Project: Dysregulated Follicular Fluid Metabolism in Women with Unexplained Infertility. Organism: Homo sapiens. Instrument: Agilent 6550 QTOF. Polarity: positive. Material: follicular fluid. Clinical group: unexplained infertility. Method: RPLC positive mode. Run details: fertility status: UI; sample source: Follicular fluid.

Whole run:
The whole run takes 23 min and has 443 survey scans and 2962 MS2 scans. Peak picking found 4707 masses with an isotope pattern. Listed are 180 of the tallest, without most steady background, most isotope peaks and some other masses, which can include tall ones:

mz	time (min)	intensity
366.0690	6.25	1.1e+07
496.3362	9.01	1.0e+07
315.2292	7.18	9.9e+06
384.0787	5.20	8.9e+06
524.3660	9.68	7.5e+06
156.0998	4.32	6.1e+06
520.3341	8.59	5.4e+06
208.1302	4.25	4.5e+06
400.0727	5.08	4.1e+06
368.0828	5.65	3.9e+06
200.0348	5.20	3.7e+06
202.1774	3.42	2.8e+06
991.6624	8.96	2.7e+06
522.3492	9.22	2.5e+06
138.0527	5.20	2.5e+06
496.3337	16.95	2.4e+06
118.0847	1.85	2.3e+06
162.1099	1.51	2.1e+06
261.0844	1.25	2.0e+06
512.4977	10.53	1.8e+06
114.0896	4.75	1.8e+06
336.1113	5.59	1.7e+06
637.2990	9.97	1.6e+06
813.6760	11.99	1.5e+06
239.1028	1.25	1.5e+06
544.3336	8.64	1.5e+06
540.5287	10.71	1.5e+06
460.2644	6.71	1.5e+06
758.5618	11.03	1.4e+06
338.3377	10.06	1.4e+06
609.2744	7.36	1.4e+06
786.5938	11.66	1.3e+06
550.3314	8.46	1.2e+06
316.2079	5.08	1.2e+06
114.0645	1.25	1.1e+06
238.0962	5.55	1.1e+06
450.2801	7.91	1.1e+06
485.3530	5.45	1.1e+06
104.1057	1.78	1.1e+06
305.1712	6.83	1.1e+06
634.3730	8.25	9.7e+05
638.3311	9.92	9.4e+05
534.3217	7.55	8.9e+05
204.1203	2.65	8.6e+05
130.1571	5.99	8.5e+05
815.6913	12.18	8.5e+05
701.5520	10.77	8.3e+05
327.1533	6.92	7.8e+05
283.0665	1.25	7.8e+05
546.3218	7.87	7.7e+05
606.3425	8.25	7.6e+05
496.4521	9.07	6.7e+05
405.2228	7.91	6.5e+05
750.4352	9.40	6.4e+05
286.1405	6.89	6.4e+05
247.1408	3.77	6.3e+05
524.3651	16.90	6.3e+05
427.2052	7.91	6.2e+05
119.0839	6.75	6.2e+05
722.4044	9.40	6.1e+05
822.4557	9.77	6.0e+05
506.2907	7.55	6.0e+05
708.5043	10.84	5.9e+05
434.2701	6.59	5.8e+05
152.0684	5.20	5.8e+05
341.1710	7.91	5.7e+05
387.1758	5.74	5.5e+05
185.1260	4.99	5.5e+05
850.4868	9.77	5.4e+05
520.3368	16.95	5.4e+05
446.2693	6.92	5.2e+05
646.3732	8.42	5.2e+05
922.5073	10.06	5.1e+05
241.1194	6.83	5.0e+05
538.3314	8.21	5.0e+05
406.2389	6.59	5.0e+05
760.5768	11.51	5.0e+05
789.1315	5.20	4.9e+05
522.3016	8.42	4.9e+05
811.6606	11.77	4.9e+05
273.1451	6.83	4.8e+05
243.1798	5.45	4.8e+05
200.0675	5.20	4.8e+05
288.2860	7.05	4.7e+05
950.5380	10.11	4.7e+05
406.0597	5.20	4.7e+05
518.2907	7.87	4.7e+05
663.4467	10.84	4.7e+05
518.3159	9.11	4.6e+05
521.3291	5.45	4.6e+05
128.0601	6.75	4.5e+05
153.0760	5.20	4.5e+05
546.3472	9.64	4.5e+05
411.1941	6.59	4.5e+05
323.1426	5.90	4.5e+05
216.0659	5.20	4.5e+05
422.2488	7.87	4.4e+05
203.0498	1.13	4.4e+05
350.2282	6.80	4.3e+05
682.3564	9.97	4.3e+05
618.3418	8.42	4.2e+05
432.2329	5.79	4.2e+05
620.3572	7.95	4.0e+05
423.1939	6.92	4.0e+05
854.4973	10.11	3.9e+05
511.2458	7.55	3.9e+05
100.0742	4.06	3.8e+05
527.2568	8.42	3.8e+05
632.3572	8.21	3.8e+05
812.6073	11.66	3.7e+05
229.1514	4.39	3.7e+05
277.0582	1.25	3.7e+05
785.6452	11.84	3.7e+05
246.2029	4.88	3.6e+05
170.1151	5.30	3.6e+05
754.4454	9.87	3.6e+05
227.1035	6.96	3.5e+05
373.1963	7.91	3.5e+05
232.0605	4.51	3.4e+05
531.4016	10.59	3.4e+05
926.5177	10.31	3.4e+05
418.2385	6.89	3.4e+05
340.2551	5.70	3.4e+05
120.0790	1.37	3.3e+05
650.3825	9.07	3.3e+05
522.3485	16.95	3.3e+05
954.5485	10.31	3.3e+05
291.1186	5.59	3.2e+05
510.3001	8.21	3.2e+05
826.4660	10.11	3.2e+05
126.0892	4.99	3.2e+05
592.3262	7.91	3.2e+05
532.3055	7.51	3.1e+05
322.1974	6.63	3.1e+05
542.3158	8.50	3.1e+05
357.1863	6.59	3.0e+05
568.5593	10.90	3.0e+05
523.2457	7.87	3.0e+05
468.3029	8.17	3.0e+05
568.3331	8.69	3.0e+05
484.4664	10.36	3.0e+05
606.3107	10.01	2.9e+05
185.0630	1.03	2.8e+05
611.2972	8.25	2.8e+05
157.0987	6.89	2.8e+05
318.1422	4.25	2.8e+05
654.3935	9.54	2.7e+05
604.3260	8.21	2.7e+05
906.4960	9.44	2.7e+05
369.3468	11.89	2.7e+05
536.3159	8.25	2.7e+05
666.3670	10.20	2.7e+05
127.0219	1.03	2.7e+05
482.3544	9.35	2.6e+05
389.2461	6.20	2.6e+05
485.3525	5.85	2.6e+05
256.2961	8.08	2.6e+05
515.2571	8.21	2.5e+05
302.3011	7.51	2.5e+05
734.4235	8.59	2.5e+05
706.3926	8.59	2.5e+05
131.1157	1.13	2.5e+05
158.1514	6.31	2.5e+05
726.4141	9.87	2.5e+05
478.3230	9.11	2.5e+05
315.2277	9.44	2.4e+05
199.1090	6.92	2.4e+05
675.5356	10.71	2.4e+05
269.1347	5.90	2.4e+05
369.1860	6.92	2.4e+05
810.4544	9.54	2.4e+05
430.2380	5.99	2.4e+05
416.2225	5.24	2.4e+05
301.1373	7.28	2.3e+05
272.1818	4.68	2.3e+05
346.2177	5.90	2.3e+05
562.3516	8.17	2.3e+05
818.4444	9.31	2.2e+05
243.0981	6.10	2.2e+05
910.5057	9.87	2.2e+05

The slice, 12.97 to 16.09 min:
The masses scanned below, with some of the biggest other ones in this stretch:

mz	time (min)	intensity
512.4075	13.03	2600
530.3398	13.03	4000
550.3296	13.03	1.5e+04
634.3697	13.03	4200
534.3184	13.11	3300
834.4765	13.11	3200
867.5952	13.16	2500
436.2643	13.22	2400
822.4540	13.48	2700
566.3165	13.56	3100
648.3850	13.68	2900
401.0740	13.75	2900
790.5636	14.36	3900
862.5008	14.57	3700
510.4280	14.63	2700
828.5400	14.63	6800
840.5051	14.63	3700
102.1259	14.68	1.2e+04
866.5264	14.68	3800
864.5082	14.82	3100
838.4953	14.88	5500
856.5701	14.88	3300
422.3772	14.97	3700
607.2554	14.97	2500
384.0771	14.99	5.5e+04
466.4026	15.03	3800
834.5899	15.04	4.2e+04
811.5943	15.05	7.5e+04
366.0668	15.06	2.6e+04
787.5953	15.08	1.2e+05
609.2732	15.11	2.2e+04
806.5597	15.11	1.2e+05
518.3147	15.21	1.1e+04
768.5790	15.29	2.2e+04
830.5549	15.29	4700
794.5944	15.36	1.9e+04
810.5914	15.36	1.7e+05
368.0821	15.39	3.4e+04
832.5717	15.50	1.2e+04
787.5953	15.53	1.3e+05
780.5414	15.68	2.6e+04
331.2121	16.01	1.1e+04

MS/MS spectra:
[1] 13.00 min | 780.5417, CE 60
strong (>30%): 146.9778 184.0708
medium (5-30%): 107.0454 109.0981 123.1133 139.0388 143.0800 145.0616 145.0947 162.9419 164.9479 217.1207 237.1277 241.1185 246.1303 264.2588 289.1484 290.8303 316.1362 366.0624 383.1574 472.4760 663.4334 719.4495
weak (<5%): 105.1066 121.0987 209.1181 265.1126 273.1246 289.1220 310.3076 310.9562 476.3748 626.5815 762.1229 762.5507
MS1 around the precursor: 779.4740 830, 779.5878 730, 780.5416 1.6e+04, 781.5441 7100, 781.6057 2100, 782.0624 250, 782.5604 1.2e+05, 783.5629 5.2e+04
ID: Ion formula probably C42H80NNaO8P+. Another ion of the same compound would help confirm this.

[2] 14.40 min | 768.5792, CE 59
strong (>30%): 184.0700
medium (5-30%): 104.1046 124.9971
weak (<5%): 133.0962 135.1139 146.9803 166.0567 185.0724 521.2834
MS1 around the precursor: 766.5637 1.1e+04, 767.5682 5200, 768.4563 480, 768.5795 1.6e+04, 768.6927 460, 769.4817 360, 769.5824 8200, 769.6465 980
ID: Ion formula probably C44H81NO7P+. The selected precursor is its M+2 isotope peak.

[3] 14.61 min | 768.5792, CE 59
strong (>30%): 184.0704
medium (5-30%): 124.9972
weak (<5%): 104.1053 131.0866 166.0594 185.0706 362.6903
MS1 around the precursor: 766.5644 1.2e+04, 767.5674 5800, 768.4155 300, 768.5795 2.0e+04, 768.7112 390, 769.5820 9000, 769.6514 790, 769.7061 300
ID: Ion formula probably C44H81NO7P+. The selected precursor is its M+2 isotope peak.

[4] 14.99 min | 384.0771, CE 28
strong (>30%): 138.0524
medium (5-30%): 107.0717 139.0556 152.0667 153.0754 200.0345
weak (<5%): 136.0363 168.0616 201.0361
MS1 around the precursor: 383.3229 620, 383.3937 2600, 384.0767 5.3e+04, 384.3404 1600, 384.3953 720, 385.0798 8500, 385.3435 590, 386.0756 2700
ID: Ion formula probably C14H18N5O4S2+. The call may need more than this one scan.
Peak assignments: 138.0524 C5H6N4O+•; 153.0754 C6H9N4O+

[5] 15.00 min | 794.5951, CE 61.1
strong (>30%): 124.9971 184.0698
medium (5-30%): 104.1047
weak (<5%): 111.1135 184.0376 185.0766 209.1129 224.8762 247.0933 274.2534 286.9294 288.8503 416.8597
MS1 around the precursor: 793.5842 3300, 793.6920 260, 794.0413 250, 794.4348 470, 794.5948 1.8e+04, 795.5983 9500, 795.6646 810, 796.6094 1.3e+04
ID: Ion formula probably C46H85NO7P+. Another ion of the same compound would help confirm this.

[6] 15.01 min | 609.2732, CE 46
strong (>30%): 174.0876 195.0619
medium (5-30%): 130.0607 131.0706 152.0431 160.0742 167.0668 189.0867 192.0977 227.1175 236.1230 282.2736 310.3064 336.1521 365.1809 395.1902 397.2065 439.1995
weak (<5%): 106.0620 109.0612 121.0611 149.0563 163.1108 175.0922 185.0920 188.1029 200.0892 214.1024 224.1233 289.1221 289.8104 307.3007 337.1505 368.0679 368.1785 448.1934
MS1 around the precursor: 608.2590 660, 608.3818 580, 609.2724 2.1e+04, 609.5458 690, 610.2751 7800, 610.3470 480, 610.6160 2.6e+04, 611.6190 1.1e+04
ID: Composition C33H41N2O9+; not identified further.

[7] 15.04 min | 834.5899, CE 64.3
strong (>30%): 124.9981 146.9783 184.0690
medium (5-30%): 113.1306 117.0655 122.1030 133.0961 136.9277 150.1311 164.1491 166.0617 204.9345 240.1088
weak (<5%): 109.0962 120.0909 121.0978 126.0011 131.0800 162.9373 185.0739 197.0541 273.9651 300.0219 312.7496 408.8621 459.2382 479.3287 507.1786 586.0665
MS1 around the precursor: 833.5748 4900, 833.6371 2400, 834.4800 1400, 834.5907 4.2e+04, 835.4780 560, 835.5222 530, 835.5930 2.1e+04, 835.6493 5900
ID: Ion formula probably C46H86NNaO8P+. Likely class: Glycerophospholipids. Another ion of the same compound would help confirm this.
Peak assignments: 113.1306 C8H17+

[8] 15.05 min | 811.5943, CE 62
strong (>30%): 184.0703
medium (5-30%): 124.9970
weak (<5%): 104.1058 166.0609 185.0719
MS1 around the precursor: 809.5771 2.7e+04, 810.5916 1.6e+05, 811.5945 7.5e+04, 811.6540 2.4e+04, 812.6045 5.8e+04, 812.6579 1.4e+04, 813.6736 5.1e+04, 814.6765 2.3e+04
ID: Composition C46H85NO8P+; not identified further. The selected precursor is its M+1 isotope peak.

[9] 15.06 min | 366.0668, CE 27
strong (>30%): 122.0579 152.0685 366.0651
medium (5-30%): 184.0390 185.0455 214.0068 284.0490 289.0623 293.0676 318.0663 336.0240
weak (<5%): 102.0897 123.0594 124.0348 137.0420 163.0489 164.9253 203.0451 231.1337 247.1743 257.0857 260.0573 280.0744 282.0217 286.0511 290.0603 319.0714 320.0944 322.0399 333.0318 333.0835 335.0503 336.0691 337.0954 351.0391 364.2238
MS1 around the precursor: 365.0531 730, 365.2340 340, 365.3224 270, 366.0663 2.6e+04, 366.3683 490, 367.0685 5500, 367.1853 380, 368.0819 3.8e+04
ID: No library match. No formula scored well.

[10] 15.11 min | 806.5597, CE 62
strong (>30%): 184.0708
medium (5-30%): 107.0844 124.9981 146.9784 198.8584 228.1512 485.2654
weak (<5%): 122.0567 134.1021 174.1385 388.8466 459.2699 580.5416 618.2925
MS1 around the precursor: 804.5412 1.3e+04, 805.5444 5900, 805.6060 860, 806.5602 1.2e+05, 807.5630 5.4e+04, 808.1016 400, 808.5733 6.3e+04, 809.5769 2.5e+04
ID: Likely formula C46H80NO8P ([M+H]+, ion C46H81NO8P+). Likely class: Glycerophospholipids.
Peak assignments: 107.0844 C8H11+; 124.9981 C2H6O4P+; 184.0708 C5H15NO4P+; 580.5416 C40H70NO+

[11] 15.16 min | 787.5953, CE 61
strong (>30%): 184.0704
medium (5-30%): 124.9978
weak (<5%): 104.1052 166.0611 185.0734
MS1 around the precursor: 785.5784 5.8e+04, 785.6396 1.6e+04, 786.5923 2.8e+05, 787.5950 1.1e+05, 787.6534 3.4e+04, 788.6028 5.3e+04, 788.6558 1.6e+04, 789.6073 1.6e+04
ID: Ion formula probably C44H85NO8P+. The selected precursor is its M+1 isotope peak.

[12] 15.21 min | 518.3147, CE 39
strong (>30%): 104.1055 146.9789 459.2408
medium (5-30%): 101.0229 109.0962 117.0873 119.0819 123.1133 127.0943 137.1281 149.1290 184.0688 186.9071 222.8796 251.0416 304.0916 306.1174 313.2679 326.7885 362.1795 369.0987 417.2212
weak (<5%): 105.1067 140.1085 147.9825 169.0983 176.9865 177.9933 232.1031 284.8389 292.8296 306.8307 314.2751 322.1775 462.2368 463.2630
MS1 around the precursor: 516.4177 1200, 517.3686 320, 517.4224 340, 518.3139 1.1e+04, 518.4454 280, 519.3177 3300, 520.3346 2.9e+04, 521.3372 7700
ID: Probably LPC 16:0, C24H50NO7P, as [M+Na]+. A better scan would help confirm this.
Peak assignments: 101.0229 C4H5O3+; 104.1055 C5H14NO+

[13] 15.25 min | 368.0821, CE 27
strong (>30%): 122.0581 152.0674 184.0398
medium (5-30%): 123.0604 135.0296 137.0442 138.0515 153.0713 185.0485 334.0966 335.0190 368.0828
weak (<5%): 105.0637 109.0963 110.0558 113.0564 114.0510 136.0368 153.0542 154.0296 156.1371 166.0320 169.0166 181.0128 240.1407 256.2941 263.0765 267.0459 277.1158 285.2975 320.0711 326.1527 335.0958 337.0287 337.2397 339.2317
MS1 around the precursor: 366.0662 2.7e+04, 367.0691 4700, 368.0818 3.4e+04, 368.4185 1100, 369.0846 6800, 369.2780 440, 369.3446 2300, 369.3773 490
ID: Composition C16H16F2N3O3S+; not identified further. Likely class: Benzimidazoles.
Peak assignments: 122.0581 C7H8NO+; 166.0320 C5H9FNO2S+; 184.0398 C8H7FNO3+; 185.0485 C11H6FN2+; 320.0711 C16H15FNO3S+; 334.0966 C16H14F2N3O3+; 368.0828 precursor

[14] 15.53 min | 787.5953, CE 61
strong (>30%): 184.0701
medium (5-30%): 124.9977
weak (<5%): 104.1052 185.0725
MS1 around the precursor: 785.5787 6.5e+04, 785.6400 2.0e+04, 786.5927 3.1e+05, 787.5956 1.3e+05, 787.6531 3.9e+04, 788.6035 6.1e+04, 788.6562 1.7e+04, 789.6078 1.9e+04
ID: Ion formula probably C44H85NO8P+. The selected precursor is its M+1 isotope peak.

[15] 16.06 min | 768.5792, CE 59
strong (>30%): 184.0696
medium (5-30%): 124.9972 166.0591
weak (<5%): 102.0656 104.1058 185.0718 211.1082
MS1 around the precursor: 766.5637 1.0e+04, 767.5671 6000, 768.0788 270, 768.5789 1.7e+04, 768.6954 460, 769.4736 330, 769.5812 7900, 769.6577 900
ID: Ion formula probably C44H81NO7P+. The selected precursor is its M+2 isotope peak.

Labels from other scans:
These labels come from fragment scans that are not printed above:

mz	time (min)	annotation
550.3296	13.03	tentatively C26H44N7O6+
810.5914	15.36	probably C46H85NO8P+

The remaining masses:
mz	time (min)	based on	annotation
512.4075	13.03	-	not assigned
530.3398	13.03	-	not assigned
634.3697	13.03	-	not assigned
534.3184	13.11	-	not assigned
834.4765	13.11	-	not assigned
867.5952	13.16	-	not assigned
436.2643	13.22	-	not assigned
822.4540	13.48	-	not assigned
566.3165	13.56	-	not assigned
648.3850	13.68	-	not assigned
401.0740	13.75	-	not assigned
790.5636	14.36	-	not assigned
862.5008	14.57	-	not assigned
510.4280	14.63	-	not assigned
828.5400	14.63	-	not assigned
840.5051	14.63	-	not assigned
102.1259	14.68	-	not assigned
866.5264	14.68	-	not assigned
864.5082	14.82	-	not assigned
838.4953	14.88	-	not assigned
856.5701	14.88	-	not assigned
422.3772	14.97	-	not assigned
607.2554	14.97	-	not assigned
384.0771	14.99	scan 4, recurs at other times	tentatively C14H18N5O4S2+ (perhaps background, or a peak's tail)
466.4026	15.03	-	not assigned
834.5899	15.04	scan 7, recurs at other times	tentatively C46H86NNaO8P+ (perhaps background, or a peak's tail)
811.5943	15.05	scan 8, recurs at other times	perhaps an isotope peak of C46H85NO8P+ (perhaps background, or a peak's tail)
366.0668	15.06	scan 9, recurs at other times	not assigned (perhaps background, or a peak's tail)
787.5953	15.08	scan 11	perhaps an isotope peak of C44H85NO8P+
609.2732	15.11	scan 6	probably C33H41N2O9+
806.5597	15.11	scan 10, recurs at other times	probably C46H80NO8P [M+H]+ (perhaps background, or a peak's tail)
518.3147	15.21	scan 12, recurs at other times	likely LPC 16:0, C24H50NO7P [M+Na]+ (perhaps background, or a peak's tail)
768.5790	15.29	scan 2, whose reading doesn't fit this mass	not assigned
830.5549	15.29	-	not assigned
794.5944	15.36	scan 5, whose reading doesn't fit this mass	not assigned
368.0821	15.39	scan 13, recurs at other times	C16H16F2N3O3S+ (perhaps background, or a peak's tail)
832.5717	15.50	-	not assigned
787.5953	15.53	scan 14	perhaps an isotope peak of C44H85NO8P+
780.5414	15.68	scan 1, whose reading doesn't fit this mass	not assigned
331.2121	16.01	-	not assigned